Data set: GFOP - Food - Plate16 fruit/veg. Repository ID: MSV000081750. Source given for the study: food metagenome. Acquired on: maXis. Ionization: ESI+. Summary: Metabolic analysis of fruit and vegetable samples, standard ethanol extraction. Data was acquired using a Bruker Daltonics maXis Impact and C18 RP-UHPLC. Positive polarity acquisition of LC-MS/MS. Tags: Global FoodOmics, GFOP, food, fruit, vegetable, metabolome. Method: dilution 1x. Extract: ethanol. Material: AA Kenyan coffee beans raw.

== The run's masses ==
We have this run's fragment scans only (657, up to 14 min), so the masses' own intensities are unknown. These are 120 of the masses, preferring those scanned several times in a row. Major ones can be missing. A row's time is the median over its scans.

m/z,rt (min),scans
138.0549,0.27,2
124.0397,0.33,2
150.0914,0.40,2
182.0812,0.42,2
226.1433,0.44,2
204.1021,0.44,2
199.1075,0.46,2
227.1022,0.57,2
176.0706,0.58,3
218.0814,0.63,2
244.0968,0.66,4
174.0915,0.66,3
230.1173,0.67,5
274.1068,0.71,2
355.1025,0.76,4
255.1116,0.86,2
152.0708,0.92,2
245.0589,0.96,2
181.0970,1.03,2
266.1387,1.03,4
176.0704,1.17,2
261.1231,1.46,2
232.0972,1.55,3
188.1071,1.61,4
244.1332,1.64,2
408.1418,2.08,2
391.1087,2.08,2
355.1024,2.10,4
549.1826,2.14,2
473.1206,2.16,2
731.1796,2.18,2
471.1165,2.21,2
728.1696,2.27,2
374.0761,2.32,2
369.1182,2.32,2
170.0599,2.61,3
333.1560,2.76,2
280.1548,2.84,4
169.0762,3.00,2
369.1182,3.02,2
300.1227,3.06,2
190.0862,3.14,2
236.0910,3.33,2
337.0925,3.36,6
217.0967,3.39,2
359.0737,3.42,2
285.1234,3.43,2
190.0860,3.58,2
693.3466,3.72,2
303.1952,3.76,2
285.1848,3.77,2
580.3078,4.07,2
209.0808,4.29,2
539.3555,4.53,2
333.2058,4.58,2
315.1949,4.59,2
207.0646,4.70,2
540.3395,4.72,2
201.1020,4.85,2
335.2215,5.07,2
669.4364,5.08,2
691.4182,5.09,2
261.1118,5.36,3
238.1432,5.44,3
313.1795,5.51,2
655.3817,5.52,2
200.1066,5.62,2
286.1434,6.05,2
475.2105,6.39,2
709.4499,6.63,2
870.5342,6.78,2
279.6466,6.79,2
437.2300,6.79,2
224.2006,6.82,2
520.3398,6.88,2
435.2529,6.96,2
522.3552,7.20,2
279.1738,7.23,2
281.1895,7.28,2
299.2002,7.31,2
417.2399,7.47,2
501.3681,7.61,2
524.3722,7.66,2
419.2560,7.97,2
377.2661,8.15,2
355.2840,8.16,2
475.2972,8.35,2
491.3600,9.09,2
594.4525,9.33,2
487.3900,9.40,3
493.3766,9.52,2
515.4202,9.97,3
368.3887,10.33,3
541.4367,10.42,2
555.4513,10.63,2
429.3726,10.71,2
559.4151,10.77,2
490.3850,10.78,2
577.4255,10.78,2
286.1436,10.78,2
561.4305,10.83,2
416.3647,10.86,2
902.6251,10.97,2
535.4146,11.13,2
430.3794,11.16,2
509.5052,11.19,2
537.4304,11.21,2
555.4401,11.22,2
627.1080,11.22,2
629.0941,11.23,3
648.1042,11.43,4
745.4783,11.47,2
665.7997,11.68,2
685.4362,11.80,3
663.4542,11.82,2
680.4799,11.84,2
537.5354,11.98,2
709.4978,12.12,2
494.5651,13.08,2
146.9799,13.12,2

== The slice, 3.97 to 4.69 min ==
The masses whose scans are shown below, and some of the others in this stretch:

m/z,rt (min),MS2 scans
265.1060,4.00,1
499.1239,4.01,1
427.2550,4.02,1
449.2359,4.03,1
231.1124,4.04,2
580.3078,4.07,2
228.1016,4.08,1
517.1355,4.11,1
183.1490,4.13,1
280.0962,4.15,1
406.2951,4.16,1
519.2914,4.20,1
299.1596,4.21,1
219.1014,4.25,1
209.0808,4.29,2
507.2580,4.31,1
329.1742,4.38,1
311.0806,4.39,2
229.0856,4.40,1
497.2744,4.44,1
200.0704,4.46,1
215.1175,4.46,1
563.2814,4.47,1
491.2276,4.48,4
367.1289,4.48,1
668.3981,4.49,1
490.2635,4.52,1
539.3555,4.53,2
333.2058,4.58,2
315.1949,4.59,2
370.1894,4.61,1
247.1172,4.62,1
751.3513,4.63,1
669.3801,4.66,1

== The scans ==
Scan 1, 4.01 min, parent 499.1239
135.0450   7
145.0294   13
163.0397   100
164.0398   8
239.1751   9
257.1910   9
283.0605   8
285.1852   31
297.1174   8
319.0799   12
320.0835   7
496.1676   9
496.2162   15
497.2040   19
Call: Assigned ions: 163.0397 C9H7O3+, 145.0294 C9H5O2+. The ion is C25H23O11+. Estimated probability 0.99. Class: Cinnamic acids and derivatives.
Possible structures (probability):
- 17% Isochlorogenic acid A, O=C(C=Cc1ccc(O)c(O)c1)OC1CC(O)(C(=O)O)CC(OC(=O)C=Cc2ccc(O)c(O)c2)C1O as [M+H-H2O]+
- 10% 3,4-Dicaffeoyl-1,5-quinolactone, O=C(C=Cc1ccc(O)c(O)c1)OC1CC2(O)CC(OC2=O)C1OC(=O)C=Cc1ccc(O)c(O)c1 as [M+H]+
- 7% Cynarin, O=C(C=Cc1ccc(O)c(O)c1)OC1CC(OC(=O)C=Cc2ccc(O)c(O)c2)(C(=O)O)CC(O)C1O as [M+H-H2O]+
- 4% 3,4-di-O-caffeoylquinic acid, O=C(C=Cc1ccc(O)c(O)c1)OC1CC(O)(C(=O)O)CC(O)C1OC(=O)C=Cc1ccc(O)c(O)c1 as [M+H-H2O]+
- 62% other

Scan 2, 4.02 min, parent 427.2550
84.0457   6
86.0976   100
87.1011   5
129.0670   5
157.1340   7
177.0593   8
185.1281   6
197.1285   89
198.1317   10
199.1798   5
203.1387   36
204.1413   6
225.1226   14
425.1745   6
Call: Ion formula probably C20H35N4O6+. The call may need more than this one scan. Estimated probability 0.51.

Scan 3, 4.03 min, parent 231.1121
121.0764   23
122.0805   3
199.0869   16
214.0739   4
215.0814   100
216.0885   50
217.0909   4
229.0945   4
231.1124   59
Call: Fragment formulas: 215.0814 C12H11N2O2+, 199.0869 C12H11N2O+, 121.0764 C7H9N2+. Likely formula C13H14N2O2 ([M+H]+, ion C13H15N2O2+). Estimated probability 0.85.
Possible structures for C13H14N2O2 [M+H]+ (probability):
- 8% 2-methoxy-4-[(E)-2-(5-methyl-1H-pyrazol-3-yl)ethenyl]phenol, COc1cc(C=Cc2cc(C)[nH]n2)ccc1O
- 5% 3-methoxy-4-[(E)-2-(5-methyl-1H-pyrazol-3-yl)ethenyl]phenol, COc1cc(O)ccc1C=Cc1cc(C)[nH]n1
- 4% 2-methoxy-5-[2-(5-methyl-1H-pyrazol-3-yl)ethenyl]phenol, COc1ccc(C=Cc2cc(C)[nH]n2)cc1O
- 83% other

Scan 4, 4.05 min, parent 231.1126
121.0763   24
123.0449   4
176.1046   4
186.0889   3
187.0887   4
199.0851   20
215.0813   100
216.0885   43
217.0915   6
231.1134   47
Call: Likely formula C13H14N2O2 ([M+H]+, ion C13H15N2O2+). Estimated probability 0.84.
Possible structures for C13H14N2O2 [M+H]+ (probability):
- 8% 2-methoxy-4-[(E)-2-(5-methyl-1H-pyrazol-3-yl)ethenyl]phenol, COc1cc(C=Cc2cc(C)[nH]n2)ccc1O
- 5% 3-methoxy-4-[(E)-2-(5-methyl-1H-pyrazol-3-yl)ethenyl]phenol, COc1cc(O)ccc1C=Cc1cc(C)[nH]n1
- 4% 2-methoxy-5-[2-(5-methyl-1H-pyrazol-3-yl)ethenyl]phenol, COc1ccc(C=Cc2cc(C)[nH]n2)cc1O
- 83% other

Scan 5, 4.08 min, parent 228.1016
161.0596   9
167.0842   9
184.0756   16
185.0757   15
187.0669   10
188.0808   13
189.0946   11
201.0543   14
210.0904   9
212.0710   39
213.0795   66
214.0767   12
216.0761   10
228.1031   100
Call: Fragments: 212.0710 C13H10NO2+, 184.0756 C12H10NO+, 161.0596 C10H9O2+. The ion is C14H14NO2+. Estimated probability 0.98.

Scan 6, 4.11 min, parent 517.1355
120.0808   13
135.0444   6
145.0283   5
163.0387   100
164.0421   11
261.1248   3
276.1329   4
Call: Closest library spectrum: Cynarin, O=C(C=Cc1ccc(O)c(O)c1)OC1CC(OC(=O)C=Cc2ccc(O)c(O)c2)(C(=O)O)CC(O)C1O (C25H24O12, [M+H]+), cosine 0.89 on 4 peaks; too weak to name it. By mass alone: 120.0808 C8H10N+.

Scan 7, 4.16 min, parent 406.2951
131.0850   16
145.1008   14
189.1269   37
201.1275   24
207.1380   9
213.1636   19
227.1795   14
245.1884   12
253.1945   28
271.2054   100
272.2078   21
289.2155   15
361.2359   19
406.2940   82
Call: Assigned ions: 271.2054 C19H27O+, 201.1275 C14H17O+, 189.1269 C13H17O+. Ion formula probably C24H40NO4+. Estimated probability 0.86.

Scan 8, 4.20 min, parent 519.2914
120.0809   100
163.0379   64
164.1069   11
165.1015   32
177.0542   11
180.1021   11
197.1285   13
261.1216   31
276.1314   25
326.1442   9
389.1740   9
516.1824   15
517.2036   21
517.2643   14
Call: By mass alone: 164.1069 C10H14NO+, 120.0809 C8H10N+. Possible markers: 120.0809 (phenylalanine immonium).

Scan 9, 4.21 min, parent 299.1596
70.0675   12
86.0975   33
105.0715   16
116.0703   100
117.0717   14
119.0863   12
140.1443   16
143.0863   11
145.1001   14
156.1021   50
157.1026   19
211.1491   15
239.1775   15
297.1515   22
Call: Peaks explained: 156.1021 C8H14NO2+, 116.0703 C5H10NO2+. Ion formula probably C14H23N2O5+. Estimated probability 0.53. Class: Carboxylic acids and derivatives.

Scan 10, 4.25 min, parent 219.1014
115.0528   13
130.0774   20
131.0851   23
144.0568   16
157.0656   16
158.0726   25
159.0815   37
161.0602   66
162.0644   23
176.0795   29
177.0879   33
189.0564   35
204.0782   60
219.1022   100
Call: Likely formula C13H16O4 ([M+H-H2O]+, ion C13H15O3+). A better scan would help confirm this. Estimated probability 0.82.
Possible structures for C13H16O4 [M+H-H2O]+ (probability):
- 36% COc1cc(C2OCC3COCC32)ccc1O
- 13% COc1cc(C23COCC2COC3)ccc1O
- 51% other

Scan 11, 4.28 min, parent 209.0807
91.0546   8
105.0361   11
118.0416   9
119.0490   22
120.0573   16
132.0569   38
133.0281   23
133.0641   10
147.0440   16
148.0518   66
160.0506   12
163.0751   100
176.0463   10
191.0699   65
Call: Neutral losses: H2O (water) to 191.0699, CH2O2 (formic acid (or H2O + CO)) to 163.0751. Neutral formula C11H12O4 ([M+H]+); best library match 3,4-Dimethoxycinnamic acid, SMILES COc1ccc(C=CC(=O)O)cc1OC. Class: Cinnamic acids and derivatives.

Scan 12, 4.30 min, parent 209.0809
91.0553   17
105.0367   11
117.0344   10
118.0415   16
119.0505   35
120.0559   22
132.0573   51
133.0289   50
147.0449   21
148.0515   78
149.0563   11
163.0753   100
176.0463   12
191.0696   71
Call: Assigned product ions: 191.0696 C11H11O3+, 163.0753 C10H11O2+, 147.0449 C9H7O2+, 133.0289 C8H5O2+, 117.0344 C8H5O+. 3,4-Dimethoxycinnamic acid, C11H12O4, [M+H]+, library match (level 2). SMILES C(=Cc1ccc(OC)c(OC)c1)C(=O)O. Class: Phenylpropanoids and polyketides > Cinnamic acids and derivatives.

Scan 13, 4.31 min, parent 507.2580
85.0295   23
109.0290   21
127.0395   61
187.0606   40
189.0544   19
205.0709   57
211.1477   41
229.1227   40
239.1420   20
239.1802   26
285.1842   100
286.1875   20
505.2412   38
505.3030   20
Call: Peaks explained: 285.1842 C19H25O2+, 205.0709 C8H13O6+, 127.0395 C6H7O3+. Likely formula C27H38O9 ([M+H]+, ion C27H39O9+). Estimated probability 0.72.

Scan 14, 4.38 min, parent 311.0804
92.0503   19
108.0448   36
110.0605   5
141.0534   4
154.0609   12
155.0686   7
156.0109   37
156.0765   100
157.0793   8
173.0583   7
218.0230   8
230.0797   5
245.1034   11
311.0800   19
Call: Peaks explained: 156.0765 C6H10N3O2+, 156.0109 C6H6NO2S+, 108.0448 C6H6NO+. Likely Sulfadimethoxine, COc1cc(NS(=O)(=O)c2ccc(N)cc2)nc(OC)n1 (C12H14N4O4S, [M+H]+). Estimated probability 0.79. Class: Benzene and substituted derivatives.
Possible structures for C12H14N4O4S [M+H]+ (probability):
- 79% Sulfadimethoxine, COc1cc(NS(=O)(=O)c2ccc(N)cc2)nc(OC)n1
- 9% sulphamoprine, COc1cc(OC)nc(NS(=O)(=O)c2ccc(N)cc2)n1
- 5% Sulfadoxine, COc1ncnc(NS(=O)(=O)c2ccc(N)cc2)c1OC
- 7% other

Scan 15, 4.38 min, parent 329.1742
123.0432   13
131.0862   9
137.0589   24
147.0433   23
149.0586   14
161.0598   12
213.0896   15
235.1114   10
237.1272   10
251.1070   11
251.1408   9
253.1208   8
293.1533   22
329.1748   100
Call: Neutral losses: 2 H2O to 293.1533. By mass alone: 131.0862 C10H11+.

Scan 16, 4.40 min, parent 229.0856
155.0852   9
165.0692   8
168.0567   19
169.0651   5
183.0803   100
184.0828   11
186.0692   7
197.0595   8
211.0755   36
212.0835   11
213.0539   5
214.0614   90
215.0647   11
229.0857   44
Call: Assigned product ions: 211.0755 C14H11O2+, 197.0595 C13H9O2+, 183.0803 C13H11O+, 169.0651 C12H9O+, 165.0692 C13H9+, 155.0852 C12H11+. Likely formula C14H12O3 ([M+H]+, ion C14H13O3+). Estimated probability 0.97.
Possible structures for C14H12O3 [M+H]+ (probability):
- 27% Pannarol, Cc1cc(O)c2c(c1)oc1cc(O)cc(C)c12
- 6% 3,7-dimethyldibenzofuran-1,9-diol, Cc1cc(O)c2c(c1)oc1cc(C)cc(O)c12
- 5% 3,7-dihydroxy-1,9-dimethyldibenzofuran, Cc1cc(O)cc2oc3cc(O)cc(C)c3c12
- 5% 9-methylfluorene-2,7,9-triol, CC1(O)c2cc(O)ccc2-c2ccc(O)cc21
- 57% other

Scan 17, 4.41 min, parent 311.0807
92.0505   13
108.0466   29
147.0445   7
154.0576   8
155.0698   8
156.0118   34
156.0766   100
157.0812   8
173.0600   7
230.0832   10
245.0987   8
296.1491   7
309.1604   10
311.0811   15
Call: Fragments: 156.0766 C6H10N3O2+, 156.0118 C6H6NO2S+, 155.0698 C8H11O3+. Likely Sulfadimethoxine, COc1cc(NS(=O)(=O)c2ccc(N)cc2)nc(OC)n1 (C12H14N4O4S, [M+H]+). Estimated probability 0.73. Class: Benzene and substituted derivatives.
Possible structures for C12H14N4O4S [M+H]+ (probability):
- 73% Sulfadimethoxine, COc1cc(NS(=O)(=O)c2ccc(N)cc2)nc(OC)n1
- 9% sulphamoprine, COc1cc(OC)nc(NS(=O)(=O)c2ccc(N)cc2)n1
- 5% Sulfadoxine, COc1ncnc(NS(=O)(=O)c2ccc(N)cc2)c1OC
- 13% other

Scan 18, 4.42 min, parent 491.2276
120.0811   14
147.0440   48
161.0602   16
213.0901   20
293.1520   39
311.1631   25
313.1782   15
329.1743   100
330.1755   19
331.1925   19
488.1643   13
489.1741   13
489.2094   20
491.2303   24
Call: Neutral losses: C6H10O5 to 329.1743. By mass alone: 120.0811 C8H10N+.

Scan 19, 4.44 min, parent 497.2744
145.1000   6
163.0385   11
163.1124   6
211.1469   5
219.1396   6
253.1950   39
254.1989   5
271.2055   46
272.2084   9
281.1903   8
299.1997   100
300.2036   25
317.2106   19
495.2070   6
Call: Assigned ions: 317.2106 C20H29O3+, 299.1997 C20H27O2+, 271.2055 C19H27O+, 253.1950 C19H25+, 163.1124 C11H15O+, 163.0385 C9H7O3+. Likely formula C26H40O9 ([M+H]+, ion C26H41O9+). Estimated probability 0.81. Class: Prenol lipids.

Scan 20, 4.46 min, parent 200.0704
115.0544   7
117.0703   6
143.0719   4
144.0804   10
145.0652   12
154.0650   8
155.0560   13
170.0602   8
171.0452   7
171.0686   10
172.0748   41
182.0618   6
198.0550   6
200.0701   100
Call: Peaks explained: 172.0748 C11H10NO+, 145.0652 C10H9O+, 144.0804 C10H10N+. Likely formula C12H9NO2 ([M+H]+, ion C12H10NO2+). Estimated probability 0.96.
Possible structures for C12H9NO2 [M+H]+ (probability):
- 25% Indophenol, O=C1C=CC(=Nc2ccc(O)cc2)C=C1
- 3% 10H-phenoxazin-2-ol, Oc1ccc2c(c1)Nc1ccccc1O2
- 72% other

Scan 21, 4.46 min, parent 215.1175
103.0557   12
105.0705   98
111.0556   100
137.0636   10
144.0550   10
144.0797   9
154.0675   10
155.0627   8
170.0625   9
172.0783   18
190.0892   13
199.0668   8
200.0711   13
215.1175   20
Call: Ion formula probably C13H15N2O+. The call may need more than this one scan. Estimated probability 0.83.

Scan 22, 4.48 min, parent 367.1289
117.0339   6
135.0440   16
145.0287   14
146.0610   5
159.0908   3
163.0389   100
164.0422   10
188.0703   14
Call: Diagnostic: 163.0389 caffeoyl acylium. [M+H]+, C20H18N2O5, O=C(C=Cc1ccc(O)c(O)c1)NC(Cc1c[nH]c2ccccc12)C(=O)O, N-Caffeoyltryptophan [level 2] Regioisomers cannot be ruled out by MS2.

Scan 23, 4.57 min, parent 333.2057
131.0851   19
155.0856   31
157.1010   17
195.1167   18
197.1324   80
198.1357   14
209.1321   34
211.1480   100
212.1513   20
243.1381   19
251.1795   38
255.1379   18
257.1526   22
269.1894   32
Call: Fragment formulas: 251.1795 C19H23+, 211.1480 C16H19+, 197.1324 C15H17+. Likely formula C20H28O4 ([M+H]+, ion C20H29O4+). Estimated probability 0.79.
Possible structures for C20H28O4 [M+H]+ (probability):
- 15% CC(C)(O)c1ccc2c(c1)C(O)CC1C(C)(C(=O)O)CCCC21C
- 4% CC12CCC3C(C(C(=O)O)C=C4CC(O)CCC43C)C1CCC2=O
- 81% other

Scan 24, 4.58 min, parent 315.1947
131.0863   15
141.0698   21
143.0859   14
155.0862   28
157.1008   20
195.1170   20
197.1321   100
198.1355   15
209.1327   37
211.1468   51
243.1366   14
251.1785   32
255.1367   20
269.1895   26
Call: Appears at about the same time as scan 23, and together they fit one molecule, C20H28O4, as [M+H]+ there and [M+H-H2O]+ here. That would make the ion C20H27O3+.

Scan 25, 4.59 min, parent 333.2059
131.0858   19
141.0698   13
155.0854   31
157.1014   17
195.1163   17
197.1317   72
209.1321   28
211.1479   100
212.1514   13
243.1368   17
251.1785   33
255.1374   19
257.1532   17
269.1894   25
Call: Peaks explained: 269.1894 C19H25O+, 211.1479 C16H19+, 197.1317 C15H17+, 155.0854 C12H11+. Likely formula C20H28O4 ([M+H]+, ion C20H29O4+). Estimated probability 0.95.
Possible structures for C20H28O4 [M+H]+ (probability):
- 15% CC(C)(O)c1ccc2c(c1)C(O)CC1C(C)(C(=O)O)CCCC21C
- 7% CC(C)(O)c1ccc2c(c1)CCC1C(C)(C(=O)O)CCC(O)C21C
- 4% 1beta,7beta-Dihydroxydehydroabietic acid, CC(C)c1ccc2c(c1)C(O)CC1C(C)(C(=O)O)CCC(O)C21C
- 74% other

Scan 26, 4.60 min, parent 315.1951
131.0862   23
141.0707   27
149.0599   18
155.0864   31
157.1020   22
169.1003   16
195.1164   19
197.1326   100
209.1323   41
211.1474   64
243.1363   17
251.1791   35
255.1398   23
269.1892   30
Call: Appears at about the same time as scan 23, and together they fit one molecule, C20H28O4, as [M+H]+ there and [M+H-H2O]+ here. The ion is then C20H27O3+.

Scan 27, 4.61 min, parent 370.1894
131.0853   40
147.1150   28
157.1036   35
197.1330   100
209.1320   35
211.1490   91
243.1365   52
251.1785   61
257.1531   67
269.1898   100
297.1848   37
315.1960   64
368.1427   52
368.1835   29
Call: By mass alone: 131.0853 C10H11+.

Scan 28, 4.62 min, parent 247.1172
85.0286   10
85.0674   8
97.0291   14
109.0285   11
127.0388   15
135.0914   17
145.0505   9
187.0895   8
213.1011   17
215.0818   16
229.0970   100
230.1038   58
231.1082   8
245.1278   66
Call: By mass alone: 135.0914 C8H11N2+, 127.0388 C6H7O3+, 97.0291 C5H5O2+, 85.0286 C4H5O2+.

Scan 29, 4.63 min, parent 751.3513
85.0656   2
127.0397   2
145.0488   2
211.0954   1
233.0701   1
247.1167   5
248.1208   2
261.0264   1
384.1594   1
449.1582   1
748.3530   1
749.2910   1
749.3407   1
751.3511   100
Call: By mass alone: 127.0397 C6H7O3+, 85.0656 C5H9O+.

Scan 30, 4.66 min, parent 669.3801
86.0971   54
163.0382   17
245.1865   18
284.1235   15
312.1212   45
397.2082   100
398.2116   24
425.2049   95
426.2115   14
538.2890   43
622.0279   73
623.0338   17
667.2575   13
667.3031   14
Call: Fragment formulas: 245.1865 C12H25N2O3+, 163.0382 C9H7O3+, 86.0971 C5H12N+. Likely formula C31H52N6O10 ([M+H]+, ion C31H53N6O10+). Estimated probability 0.74.

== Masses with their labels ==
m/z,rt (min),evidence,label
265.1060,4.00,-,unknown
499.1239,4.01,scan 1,C25H23O11+
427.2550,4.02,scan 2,tentatively C20H35N4O6+
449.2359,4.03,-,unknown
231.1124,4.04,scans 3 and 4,probably C13H14N2O2 [M+H]+
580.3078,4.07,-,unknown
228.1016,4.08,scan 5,C14H14NO2+
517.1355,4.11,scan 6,unknown
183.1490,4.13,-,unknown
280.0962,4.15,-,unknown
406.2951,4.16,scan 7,tentatively C24H40NO4+
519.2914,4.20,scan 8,unknown
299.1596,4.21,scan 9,tentatively C14H23N2O5+
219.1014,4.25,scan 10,probably C13H16O4 [M+H-H2O]+
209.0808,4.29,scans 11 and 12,"putatively 3,4-Dimethoxycinnamic acid, C11H12O4 [M+H]+"
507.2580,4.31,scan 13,probably C27H38O9 [M+H]+
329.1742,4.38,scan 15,unknown
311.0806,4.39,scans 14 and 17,"likely Sulfadimethoxine, C12H14N4O4S [M+H]+, often an added standard"
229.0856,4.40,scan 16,probably C14H12O3 [M+H]+
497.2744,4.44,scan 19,probably C26H40O9 [M+H]+
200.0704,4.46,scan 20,probably C12H9NO2 [M+H]+
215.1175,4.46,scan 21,tentatively C13H15N2O+
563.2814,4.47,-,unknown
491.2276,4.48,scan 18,unknown
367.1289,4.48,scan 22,"putatively N-Caffeoyltryptophan, C20H18N2O5 [M+H]+"
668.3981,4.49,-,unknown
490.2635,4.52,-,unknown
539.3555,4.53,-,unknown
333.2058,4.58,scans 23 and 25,probably C20H28O4 [M+H]+
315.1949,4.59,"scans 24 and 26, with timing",probably [M+H-H2O]+ of the molecule that gives 333.2058 (C20H28O4)
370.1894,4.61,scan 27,unknown
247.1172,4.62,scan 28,unknown
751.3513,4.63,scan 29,unknown
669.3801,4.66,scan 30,probably C31H52N6O10 [M+H]+

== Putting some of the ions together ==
- At 4.58 min, 2 masses probably come from one molecule, C20H28O4: 333.2058 [M+H]+ and 315.1949 [M+H-H2O]+.